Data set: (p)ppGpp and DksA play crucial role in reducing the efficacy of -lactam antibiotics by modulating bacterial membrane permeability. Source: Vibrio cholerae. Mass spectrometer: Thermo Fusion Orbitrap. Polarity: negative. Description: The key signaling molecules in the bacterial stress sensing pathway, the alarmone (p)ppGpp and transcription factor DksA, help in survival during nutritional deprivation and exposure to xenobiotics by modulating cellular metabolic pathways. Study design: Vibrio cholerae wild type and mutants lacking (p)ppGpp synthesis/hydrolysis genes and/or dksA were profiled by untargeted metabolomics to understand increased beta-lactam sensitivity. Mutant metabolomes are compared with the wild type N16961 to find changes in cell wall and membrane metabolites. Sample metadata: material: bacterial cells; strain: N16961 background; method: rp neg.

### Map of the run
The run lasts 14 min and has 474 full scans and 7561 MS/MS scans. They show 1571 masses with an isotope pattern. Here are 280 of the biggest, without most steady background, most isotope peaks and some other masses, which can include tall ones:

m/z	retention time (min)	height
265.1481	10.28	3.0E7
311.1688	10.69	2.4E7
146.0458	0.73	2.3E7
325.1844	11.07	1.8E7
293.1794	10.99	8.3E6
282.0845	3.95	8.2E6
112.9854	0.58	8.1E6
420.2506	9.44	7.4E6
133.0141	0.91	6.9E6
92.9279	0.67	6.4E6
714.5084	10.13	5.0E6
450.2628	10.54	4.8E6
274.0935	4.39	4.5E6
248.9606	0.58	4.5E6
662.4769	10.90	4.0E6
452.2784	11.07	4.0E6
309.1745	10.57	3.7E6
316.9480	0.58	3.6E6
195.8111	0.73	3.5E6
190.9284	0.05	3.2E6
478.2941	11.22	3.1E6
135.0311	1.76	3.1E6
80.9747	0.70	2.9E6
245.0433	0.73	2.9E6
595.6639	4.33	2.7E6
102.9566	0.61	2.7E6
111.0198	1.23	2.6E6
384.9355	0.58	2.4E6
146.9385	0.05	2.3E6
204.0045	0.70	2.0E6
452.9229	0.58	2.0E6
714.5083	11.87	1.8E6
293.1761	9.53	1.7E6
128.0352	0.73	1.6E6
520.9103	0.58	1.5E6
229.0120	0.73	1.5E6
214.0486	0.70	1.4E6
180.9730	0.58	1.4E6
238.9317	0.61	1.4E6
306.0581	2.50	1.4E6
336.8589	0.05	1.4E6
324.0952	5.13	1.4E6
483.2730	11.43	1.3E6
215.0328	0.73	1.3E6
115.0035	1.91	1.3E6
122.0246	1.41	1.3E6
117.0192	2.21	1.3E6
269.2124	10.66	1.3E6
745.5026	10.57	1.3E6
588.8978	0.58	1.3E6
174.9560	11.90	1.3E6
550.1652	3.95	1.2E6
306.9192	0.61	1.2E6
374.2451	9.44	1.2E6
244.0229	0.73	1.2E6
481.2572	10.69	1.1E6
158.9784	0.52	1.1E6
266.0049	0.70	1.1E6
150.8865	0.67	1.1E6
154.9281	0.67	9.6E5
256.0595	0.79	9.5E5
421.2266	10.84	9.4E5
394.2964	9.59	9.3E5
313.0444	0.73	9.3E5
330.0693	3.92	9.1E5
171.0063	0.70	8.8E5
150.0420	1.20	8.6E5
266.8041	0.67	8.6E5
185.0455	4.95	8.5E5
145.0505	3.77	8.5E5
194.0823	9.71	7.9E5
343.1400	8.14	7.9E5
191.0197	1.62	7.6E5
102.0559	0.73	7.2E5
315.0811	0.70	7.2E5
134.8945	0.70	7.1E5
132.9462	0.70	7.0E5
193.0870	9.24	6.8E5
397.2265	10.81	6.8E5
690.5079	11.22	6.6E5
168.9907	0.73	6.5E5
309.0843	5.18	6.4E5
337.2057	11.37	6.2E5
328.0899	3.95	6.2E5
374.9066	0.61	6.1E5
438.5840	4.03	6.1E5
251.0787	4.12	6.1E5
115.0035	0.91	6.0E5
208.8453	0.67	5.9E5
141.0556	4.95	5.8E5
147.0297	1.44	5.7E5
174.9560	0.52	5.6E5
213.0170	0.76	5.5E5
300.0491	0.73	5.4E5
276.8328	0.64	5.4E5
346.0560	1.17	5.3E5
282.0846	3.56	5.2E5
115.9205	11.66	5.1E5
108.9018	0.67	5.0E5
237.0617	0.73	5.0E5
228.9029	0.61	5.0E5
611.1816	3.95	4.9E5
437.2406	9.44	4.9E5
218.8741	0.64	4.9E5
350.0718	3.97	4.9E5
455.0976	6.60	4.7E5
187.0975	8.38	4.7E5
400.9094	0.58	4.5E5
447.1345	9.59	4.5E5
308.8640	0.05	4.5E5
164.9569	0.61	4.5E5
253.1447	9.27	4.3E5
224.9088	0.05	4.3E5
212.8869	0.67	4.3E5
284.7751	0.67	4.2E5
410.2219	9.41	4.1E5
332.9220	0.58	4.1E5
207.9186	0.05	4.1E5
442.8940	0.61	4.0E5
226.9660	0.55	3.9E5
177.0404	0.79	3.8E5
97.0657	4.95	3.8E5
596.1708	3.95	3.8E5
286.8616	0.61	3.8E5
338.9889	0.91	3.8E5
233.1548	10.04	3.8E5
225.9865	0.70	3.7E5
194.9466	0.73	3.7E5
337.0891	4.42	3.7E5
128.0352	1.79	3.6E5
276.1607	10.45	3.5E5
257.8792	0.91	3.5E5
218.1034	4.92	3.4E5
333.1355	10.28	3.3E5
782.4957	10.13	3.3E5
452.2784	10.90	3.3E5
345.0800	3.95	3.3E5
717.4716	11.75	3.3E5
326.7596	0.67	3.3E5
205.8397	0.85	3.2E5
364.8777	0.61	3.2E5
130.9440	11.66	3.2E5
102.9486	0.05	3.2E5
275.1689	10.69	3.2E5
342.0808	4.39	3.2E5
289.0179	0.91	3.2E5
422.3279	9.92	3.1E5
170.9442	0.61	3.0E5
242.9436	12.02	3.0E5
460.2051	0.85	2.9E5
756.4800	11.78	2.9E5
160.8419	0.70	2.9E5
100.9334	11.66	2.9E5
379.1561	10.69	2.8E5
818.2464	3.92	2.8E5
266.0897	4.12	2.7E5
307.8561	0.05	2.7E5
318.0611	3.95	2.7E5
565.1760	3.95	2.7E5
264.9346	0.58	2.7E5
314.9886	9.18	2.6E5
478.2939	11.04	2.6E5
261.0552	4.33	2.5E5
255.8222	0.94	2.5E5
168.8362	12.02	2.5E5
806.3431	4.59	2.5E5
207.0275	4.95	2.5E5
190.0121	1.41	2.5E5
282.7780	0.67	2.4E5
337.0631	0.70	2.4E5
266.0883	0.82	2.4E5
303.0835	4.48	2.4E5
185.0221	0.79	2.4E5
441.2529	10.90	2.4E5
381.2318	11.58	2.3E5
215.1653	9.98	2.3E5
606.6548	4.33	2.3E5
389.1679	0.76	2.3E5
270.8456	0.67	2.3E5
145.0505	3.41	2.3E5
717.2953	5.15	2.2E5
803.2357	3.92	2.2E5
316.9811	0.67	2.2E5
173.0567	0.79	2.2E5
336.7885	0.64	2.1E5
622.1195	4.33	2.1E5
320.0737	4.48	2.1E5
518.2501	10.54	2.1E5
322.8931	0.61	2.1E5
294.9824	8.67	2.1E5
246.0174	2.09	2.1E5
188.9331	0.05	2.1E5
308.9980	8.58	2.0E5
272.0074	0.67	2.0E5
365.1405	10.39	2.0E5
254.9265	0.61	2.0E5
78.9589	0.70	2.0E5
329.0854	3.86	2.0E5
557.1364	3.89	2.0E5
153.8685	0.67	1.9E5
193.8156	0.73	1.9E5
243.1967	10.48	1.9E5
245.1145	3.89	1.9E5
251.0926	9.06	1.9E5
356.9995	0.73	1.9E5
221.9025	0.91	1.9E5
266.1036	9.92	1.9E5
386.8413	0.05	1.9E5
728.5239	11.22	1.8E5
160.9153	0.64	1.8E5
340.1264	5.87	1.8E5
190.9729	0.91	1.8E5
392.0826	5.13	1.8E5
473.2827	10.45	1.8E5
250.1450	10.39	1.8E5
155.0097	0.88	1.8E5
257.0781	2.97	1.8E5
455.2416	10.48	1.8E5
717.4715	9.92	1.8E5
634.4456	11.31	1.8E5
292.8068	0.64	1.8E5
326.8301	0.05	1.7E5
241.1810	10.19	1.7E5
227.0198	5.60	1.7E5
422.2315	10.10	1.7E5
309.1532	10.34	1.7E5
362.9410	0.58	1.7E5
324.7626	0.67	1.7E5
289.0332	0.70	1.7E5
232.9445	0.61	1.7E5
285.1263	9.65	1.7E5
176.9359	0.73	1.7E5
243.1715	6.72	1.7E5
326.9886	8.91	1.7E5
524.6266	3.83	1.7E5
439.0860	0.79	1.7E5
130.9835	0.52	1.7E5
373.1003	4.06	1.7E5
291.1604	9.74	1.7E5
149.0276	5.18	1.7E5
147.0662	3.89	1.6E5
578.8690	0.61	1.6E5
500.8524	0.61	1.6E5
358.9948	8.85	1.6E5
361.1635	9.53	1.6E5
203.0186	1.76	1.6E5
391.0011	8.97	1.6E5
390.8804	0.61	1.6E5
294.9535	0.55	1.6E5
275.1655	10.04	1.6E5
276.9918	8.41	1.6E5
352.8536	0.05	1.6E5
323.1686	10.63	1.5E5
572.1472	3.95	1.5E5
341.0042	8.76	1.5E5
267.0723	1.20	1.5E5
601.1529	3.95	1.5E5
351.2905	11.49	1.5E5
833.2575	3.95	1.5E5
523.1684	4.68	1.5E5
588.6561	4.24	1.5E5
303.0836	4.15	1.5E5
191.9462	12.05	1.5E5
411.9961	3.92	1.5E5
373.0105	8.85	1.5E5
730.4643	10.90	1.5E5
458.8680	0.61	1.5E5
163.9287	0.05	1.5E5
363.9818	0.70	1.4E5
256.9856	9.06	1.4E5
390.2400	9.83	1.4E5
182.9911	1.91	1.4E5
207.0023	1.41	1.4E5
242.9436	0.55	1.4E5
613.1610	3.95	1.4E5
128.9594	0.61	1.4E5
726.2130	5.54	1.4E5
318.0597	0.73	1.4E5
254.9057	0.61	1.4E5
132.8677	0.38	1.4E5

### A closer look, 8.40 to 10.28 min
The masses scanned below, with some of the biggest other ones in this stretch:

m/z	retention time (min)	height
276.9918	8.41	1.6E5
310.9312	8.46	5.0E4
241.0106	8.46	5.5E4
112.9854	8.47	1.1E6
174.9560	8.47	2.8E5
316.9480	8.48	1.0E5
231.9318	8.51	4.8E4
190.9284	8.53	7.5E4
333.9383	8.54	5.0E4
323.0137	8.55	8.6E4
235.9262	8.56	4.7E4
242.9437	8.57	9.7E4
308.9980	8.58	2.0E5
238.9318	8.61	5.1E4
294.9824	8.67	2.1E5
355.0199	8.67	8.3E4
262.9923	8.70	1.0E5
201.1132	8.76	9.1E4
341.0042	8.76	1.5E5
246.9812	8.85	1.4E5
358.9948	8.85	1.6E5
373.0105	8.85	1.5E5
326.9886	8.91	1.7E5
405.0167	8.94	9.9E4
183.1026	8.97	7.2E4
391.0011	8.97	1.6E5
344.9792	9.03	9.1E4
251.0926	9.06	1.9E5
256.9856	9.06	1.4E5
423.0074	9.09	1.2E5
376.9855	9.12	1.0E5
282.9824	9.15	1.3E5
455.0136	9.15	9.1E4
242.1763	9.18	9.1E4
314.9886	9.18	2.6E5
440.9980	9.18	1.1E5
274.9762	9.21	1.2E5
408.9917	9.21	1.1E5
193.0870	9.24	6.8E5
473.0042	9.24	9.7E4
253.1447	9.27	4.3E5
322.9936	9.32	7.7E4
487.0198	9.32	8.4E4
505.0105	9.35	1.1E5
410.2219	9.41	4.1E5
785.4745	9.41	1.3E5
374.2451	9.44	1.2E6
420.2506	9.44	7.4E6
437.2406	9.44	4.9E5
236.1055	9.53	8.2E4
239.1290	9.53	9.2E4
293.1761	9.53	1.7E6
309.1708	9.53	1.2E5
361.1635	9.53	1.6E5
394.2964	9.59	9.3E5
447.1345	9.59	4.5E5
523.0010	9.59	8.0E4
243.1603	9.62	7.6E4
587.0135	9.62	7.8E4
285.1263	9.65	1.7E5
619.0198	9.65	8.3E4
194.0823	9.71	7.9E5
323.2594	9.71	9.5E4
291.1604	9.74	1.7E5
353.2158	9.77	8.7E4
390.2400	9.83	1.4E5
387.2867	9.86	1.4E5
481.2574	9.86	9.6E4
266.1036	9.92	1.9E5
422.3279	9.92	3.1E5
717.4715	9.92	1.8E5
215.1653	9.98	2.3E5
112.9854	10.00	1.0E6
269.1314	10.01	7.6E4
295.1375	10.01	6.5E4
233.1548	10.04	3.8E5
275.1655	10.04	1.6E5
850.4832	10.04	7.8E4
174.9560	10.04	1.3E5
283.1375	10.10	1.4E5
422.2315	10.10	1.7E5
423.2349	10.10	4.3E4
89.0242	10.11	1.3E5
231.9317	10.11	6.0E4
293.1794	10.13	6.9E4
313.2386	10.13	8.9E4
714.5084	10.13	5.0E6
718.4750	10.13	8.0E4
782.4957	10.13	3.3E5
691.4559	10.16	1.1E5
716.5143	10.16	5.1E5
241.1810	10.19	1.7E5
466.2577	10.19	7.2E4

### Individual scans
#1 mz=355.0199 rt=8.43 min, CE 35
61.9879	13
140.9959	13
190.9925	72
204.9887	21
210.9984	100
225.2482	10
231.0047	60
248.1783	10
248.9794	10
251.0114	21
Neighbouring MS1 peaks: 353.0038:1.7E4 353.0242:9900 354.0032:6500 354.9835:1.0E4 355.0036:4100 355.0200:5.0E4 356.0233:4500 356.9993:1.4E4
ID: Not annotated.

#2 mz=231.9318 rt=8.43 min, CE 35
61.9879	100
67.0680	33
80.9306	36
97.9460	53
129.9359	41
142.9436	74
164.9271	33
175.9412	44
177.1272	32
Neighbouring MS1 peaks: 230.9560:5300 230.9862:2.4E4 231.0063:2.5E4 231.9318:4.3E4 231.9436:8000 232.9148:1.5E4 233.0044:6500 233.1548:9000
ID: Likely inorganic or metal-containing ion.

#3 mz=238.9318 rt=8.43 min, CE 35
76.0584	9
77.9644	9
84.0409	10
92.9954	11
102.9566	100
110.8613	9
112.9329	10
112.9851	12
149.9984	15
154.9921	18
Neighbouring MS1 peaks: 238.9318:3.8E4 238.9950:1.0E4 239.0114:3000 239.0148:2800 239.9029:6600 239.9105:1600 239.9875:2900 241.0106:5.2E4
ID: Reads as salt cluster ion (C3H3O6ClNa3-). This scan alone may not settle the call.

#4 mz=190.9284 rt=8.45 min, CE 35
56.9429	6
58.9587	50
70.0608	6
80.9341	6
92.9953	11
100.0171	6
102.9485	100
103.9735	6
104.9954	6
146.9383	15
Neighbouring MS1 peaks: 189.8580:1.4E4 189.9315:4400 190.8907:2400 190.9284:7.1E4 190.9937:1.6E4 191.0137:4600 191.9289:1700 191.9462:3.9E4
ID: Likely inorganic or metal-containing ion.

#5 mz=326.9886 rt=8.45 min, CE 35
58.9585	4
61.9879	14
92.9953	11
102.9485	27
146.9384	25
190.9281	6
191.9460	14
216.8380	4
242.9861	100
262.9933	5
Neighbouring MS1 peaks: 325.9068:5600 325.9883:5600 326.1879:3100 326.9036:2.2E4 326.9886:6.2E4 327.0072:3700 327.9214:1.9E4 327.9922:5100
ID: Likely inorganic or metal-containing ion.

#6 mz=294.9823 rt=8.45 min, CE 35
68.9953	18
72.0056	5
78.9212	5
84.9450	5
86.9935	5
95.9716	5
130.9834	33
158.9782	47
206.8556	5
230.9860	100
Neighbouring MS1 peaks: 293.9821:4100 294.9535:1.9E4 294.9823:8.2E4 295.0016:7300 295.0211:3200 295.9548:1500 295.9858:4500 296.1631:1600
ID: Likely inorganic or metal-containing ion.

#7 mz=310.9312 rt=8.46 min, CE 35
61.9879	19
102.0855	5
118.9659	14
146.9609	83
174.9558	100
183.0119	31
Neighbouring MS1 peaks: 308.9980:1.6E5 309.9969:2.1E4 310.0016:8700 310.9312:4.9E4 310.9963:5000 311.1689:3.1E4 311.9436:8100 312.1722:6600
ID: Likely inorganic or metal-containing ion.

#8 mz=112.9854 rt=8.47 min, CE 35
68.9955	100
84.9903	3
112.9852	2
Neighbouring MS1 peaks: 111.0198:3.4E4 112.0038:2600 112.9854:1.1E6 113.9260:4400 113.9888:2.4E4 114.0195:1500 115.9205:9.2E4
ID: Losses from the precursor: CO2 to 68.9955. Likely Trifluoroacetic acid, O=C(O)C(F)(F)F (C2HF3O2, [M-H]-). Likely class: Carboxylic acids and derivatives.
Ranked candidates for C2HF3O2 [M-H]-:
  Trifluoroacetic acid, O=C(O)C(F)(F)F: 81%
  none of these: 19%

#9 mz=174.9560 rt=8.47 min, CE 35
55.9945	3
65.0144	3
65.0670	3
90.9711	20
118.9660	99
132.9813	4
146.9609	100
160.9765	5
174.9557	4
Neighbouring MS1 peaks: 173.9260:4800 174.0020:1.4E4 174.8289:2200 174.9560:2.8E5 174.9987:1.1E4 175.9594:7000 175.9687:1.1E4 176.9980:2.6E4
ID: Reads as calcium adduct ion (CaC3H3O6-).

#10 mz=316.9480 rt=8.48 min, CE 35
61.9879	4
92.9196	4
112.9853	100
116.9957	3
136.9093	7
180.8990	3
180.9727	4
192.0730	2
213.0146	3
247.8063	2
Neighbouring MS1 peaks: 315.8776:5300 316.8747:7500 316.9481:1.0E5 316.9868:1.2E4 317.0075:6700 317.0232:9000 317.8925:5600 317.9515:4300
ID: Likely inorganic or metal-containing ion.

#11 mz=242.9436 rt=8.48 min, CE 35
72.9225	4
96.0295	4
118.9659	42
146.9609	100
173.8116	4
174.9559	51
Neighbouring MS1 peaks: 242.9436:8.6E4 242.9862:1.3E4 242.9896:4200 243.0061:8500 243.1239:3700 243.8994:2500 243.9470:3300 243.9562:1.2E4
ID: Likely inorganic or metal-containing ion. This scan alone may not settle the call.

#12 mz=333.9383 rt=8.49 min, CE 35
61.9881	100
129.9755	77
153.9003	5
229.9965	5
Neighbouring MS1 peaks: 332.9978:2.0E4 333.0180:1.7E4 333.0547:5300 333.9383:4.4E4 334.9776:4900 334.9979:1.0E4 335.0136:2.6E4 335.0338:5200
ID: Reads as salt cluster ion (C4NO7F6Na2-).

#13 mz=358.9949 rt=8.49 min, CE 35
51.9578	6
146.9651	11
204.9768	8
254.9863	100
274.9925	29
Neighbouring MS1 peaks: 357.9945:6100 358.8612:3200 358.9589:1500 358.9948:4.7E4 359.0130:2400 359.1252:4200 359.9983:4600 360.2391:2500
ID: Likely inorganic or metal-containing ion.

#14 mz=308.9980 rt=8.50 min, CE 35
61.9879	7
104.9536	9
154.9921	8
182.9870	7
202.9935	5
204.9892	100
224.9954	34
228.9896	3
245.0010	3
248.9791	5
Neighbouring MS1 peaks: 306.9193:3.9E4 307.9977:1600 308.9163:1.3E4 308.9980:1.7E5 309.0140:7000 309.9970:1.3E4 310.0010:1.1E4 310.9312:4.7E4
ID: Likely formula C6H5F7O2 ([M-H+HCOONa]-, ion C7H5F7NaO4-). Another ion of the same compound would help confirm this.

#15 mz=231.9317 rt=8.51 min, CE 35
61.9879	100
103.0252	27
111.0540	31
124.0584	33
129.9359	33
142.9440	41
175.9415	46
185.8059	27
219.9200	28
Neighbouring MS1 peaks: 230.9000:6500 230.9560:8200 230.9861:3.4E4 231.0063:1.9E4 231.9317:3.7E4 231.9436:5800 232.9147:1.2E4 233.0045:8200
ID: Likely inorganic or metal-containing ion.

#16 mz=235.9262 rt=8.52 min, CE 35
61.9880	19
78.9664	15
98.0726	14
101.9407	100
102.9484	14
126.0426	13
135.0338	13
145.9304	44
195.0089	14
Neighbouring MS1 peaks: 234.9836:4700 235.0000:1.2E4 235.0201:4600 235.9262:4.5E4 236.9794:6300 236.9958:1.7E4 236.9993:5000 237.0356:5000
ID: Likely inorganic or metal-containing ion.

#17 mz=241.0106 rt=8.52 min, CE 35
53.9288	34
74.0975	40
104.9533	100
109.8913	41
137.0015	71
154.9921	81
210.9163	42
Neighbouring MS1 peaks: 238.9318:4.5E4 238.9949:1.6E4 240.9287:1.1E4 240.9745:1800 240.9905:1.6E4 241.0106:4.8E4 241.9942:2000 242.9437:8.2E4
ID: Best ion formula, uncertain: C6H4F7O2-. This scan alone may not settle the call. Some main peaks are unassigned, so the spectrum may be mixed.

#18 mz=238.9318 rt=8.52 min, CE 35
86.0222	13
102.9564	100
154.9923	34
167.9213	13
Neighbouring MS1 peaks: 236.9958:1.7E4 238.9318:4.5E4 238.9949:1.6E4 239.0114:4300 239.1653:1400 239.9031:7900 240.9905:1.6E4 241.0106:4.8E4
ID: Reads as salt cluster ion (C3H3O6ClNa3-). This scan alone may not settle the call.

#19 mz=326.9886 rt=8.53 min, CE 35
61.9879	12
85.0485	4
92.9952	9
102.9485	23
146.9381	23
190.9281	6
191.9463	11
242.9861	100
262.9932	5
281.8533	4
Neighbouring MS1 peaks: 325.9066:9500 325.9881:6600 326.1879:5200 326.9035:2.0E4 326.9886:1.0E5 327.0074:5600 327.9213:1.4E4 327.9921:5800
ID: Likely inorganic or metal-containing ion.

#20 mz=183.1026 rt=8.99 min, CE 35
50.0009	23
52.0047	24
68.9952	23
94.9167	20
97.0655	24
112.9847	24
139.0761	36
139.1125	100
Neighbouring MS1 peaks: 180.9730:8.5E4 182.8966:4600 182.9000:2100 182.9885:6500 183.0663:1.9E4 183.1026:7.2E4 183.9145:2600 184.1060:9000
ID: Losses from the precursor: CO2 to 139.1125. Likely formula C10H16O3 ([M-H]-, ion C10H15O3-).
Ranked candidates for C10H16O3 [M-H]-:
  Pinonic acid, CC(=O)C1CC(CC(=O)O)C1(C)C: 17%
  7-hydroxy-2,4-dimethylocta-2,4-dienoic acid, CC(=CCC(C)O)C=C(C)C(=O)O: 8%
  none of these: 75%

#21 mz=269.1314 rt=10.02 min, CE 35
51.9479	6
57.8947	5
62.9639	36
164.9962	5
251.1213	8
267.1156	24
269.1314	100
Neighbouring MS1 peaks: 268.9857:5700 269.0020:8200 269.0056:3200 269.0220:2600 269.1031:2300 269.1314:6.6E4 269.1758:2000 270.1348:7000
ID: Losses from the precursor: H2O to 251.1213. Best ion formula, uncertain: C14H22O3P-.
Ranked candidates for C14H23O3P [M-H]-:
  8-phenyloctylphosphonic acid, O=P(O)(O)CCCCCCCCc1ccccc1: 19%
  8-phenyloctyl dihydrogen phosphite, OP(O)OCCCCCCCCc1ccccc1: 4%
  none of these: 77%

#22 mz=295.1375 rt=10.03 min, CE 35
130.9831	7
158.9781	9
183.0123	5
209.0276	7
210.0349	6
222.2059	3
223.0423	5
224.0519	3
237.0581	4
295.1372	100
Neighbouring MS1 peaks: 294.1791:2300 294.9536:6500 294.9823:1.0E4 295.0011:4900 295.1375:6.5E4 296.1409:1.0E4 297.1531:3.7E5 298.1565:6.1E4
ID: Assigned product ions: 237.0581 C12H13O3S-, 223.0423 C11H11O3S-, 209.0276 C10H9O3S-, 183.0123 C8H7O3S-. Ion formula C16H23O3S-; adduct and structure open.

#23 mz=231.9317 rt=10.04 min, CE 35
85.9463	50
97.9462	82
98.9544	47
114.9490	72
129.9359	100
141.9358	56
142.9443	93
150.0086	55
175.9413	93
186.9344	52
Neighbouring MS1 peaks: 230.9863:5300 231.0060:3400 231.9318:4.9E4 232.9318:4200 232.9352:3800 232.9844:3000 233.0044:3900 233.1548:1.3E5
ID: Likely inorganic or metal-containing ion.

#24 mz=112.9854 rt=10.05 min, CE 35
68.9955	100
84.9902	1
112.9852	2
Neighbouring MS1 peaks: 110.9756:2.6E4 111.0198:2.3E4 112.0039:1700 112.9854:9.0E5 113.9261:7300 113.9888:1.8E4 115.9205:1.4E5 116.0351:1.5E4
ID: Losses from the precursor: CO2 to 68.9955. Likely Trifluoroacetic acid, O=C(O)C(F)(F)F (C2HF3O2, [M-H]-).
Ranked candidates for C2HF3O2 [M-H]-:
  Trifluoroacetic acid, O=C(O)C(F)(F)F: 81%
  none of these: 19%

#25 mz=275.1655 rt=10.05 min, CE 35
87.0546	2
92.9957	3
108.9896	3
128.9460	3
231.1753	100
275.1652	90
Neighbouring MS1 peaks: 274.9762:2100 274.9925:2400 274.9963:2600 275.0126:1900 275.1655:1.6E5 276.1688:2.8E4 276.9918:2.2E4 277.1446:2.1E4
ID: Losses from the precursor: CO2 to 231.1753. Likely formula C17H24O3 ([M-H]-, ion C17H23O3-).
Ranked candidates for C17H24O3 [M-H]-:
  3,5-Di-tert-butyl-4-hydroxycinnamic acid, (E)-, CC(C)(C)c1cc(C=CC(=O)O)cc(C(C)(C)C)c1O: 35%
  none of these: 65%

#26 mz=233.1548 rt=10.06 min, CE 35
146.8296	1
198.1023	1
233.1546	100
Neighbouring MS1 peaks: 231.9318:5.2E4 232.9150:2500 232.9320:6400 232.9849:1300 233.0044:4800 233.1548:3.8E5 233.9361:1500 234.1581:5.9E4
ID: Best ion formula, uncertain: C15H21O2-. This scan alone may not settle the call.

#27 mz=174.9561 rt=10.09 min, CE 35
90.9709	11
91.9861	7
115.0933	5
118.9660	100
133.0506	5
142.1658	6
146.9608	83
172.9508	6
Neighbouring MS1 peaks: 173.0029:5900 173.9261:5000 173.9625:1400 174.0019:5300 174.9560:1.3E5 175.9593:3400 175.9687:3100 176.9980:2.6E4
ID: Reads as calcium adduct ion (CaC3H3O6-).

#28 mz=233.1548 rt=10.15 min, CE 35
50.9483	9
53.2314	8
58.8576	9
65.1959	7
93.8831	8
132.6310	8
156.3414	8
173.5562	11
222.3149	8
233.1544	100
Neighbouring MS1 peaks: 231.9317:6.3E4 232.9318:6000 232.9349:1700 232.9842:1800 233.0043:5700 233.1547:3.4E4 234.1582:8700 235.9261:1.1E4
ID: Best ion formula, uncertain: C15H21O2-. This scan alone may not settle the call.

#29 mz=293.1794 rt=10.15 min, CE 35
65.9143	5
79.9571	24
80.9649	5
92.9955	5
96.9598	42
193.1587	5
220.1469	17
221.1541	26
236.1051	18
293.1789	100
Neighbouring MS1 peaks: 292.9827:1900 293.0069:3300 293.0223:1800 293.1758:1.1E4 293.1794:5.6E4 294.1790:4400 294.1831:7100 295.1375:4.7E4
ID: Likely formula C14H30O4S ([M-H]-, ion C14H29O4S-). Likely class: Organic sulfuric acids and derivatives.

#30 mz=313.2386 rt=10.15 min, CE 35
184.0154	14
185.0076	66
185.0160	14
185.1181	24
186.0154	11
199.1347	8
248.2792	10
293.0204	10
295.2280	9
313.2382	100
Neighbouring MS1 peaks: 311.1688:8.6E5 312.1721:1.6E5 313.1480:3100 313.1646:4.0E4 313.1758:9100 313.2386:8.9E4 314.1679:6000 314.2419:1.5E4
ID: Losses from the precursor: H2O to 295.2280. Assigned ions: 295.2280 C18H31O3-, 185.1181 C10H17O3-. Likely formula C18H34O4 ([M-H]-, ion C18H33O4-).

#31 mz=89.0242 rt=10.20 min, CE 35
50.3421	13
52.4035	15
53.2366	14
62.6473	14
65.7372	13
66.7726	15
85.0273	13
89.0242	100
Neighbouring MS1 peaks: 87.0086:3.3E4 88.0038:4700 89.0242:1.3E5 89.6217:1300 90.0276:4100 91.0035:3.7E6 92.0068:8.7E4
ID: Best ion formula, uncertain: C3H5O3-. Possibly formed in the source.

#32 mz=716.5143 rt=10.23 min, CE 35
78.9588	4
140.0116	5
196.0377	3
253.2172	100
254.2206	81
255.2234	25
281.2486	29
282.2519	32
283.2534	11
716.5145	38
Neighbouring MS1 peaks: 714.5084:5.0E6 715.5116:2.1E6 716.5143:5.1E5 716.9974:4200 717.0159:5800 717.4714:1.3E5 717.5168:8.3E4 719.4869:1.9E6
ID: Ion formula C39H73NO8P-; adduct and structure open. What was isolated is the M+2 isotope of that ion.

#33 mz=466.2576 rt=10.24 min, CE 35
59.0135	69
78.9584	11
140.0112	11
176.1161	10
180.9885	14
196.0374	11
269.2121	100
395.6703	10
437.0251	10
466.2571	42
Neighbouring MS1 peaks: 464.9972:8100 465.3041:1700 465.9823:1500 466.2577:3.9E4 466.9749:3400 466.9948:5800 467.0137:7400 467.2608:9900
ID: A weak lead: PE 16:0, C21H42NO8P, [M-H]-.

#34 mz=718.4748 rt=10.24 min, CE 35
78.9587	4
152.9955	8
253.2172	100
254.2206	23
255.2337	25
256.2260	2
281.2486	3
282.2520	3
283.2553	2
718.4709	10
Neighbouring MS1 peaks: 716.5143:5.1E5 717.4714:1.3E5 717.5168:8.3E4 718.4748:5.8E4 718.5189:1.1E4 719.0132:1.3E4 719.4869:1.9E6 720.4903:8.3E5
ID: Ion formula C38H70O10P-; adduct and structure open. What was isolated is the M+1 isotope of that ion.

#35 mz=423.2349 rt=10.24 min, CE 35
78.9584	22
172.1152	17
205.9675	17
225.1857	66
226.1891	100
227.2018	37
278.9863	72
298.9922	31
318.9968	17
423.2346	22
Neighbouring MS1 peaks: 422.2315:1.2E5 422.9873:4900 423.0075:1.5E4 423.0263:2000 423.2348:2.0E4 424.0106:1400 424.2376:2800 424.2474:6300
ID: Ion formula C19H37NO7P-; adduct and structure open. What was isolated is the M+1 isotope of that ion. The spectrum may be mixed.

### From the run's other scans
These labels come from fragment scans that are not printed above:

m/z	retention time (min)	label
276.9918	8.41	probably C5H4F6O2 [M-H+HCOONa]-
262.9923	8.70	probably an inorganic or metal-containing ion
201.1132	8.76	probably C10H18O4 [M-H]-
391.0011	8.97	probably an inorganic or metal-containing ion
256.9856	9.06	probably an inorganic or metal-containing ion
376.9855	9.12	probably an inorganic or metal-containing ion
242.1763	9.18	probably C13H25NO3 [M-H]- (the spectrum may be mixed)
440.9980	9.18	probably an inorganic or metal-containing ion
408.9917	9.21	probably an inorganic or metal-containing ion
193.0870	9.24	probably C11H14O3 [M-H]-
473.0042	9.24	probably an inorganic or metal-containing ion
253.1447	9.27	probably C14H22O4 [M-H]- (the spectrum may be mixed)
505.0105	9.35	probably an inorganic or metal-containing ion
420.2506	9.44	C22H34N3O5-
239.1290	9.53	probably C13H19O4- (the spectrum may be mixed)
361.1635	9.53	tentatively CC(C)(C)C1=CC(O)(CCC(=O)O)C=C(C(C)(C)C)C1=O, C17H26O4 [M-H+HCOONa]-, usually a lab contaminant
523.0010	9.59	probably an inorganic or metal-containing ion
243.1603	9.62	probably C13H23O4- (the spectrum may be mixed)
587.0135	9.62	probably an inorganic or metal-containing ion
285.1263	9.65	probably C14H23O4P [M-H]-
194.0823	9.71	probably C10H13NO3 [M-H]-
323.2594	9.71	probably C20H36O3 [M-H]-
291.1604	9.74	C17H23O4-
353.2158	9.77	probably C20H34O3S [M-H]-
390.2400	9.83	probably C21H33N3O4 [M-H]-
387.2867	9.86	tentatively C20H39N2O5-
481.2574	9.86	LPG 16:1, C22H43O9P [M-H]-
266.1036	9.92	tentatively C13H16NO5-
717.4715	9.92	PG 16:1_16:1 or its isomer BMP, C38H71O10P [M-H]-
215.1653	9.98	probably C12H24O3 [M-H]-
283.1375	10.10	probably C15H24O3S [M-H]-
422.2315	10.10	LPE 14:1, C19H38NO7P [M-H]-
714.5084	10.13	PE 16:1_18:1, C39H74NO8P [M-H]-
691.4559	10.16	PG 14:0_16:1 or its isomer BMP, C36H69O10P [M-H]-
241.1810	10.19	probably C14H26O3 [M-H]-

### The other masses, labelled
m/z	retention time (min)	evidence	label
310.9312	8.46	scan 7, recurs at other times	probably an inorganic or metal-containing ion (perhaps background, or a peak's tail)
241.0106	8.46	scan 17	tentatively C6H4F7O2- (the spectrum may be mixed)
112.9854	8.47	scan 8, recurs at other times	likely Trifluoroacetic acid, C2HF3O2 [M-H]-, usually a lab contaminant (perhaps background, or a peak's tail)
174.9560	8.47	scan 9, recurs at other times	probably a calcium adduct ion (perhaps background, or a peak's tail)
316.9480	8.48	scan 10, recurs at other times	probably an inorganic or metal-containing ion (perhaps background, or a peak's tail)
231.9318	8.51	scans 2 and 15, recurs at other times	probably an inorganic or metal-containing ion (perhaps background, or a peak's tail)
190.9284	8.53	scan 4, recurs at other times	probably an inorganic or metal-containing ion (perhaps background, or a peak's tail)
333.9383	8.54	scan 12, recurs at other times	probably a salt cluster ion (perhaps background, or a peak's tail)
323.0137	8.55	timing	probably [M-H+CH3COONa]- of the molecule that gives 308.9980 (C6H5F7O2)
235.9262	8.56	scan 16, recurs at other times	probably an inorganic or metal-containing ion (perhaps background, or a peak's tail)
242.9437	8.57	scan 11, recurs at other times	probably an inorganic or metal-containing ion (perhaps background, or a peak's tail)
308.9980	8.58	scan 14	probably C6H5F7O2 [M-H+HCOONa]-
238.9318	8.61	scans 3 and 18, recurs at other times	probably a salt cluster ion (perhaps background, or a peak's tail)
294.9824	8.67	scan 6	probably an inorganic or metal-containing ion
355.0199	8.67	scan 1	unlabelled
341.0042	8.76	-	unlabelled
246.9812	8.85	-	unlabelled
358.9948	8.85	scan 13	probably an inorganic or metal-containing ion
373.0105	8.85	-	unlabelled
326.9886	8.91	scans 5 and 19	probably an inorganic or metal-containing ion
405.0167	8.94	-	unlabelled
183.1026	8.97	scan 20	probably C10H16O3 [M-H]-
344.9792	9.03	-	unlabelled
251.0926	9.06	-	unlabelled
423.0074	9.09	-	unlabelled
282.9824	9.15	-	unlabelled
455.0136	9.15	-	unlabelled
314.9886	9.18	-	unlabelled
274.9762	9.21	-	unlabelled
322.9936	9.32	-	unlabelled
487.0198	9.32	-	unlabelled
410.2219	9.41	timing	probably [M+Cl]- of the molecule that gives 420.2506 (C21H33N3O3)
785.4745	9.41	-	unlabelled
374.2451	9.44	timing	probably [M-H]- of the molecule that gives 420.2506 (C21H33N3O3)
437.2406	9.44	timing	probably [M+NO3]- of the molecule that gives 420.2506 (C21H33N3O3)
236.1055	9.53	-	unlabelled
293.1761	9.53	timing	probably [M-H]- of the molecule that gives 361.1635 (tentatively CC(C)(C)C1=CC(O)(CCC(=O)O)C=C(C(C)(C)C)C1=O), usually a lab contaminant
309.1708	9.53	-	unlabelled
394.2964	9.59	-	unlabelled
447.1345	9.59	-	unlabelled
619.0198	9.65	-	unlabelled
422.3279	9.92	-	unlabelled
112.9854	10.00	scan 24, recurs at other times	likely Trifluoroacetic acid, C2HF3O2 [M-H]-, usually a lab contaminant (perhaps background, or a peak's tail)
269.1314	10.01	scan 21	tentatively C14H22O3P-
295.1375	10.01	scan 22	C16H23O3S-
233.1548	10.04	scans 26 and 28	tentatively C15H21O2-
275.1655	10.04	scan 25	probably C17H24O3 [M-H]-
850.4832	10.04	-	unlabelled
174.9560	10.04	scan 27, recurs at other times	probably a calcium adduct ion (perhaps background, or a peak's tail)
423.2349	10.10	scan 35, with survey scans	probably an isotope peak of 422.2315
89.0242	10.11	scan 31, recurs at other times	tentatively C3H5O3- (perhaps background, or a peak's tail)
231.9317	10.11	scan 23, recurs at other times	probably an inorganic or metal-containing ion (perhaps background, or a peak's tail)
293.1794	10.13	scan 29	probably C14H30O4S [M-H]-
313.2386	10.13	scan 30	probably C18H34O4 [M-H]-
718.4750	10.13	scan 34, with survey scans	probably an isotope peak of 717.4715
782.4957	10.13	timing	probably [M-H+HCOONa]- of the molecule that gives 714.5084 (PE 16:1_18:1)
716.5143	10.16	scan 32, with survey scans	probably an isotope peak of 714.5084
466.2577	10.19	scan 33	tentatively PE 16:0, C21H42NO8P [M-H]-

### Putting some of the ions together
- At 8.58 min, 2 masses probably come from one molecule, C6H5F7O2: 308.9980 [M-H+HCOONa]- and 323.0137 [M-H+CH3COONa]-.
- At 9.44 min, 4 masses probably come from one molecule, C21H33N3O3: 420.2506 [M+HCOO]-, 374.2451 [M-H]-, 410.2219 [M+Cl]- and 437.2406 [M+NO3]-.
- At 9.53 min, 2 masses probably come from one molecule, tentatively CC(C)(C)C1=CC(O)(CCC(=O)O)C=C(C(C)(C)C)C1=O (C17H26O4), usually a lab contaminant: 361.1635 [M-H+HCOONa]- and 293.1761 [M-H]-.
- At 10.13 min, 2 masses probably come from one molecule, PE 16:1_18:1 (C39H74NO8P): 714.5084 [M-H]- and 782.4957 [M-H+HCOONa]-.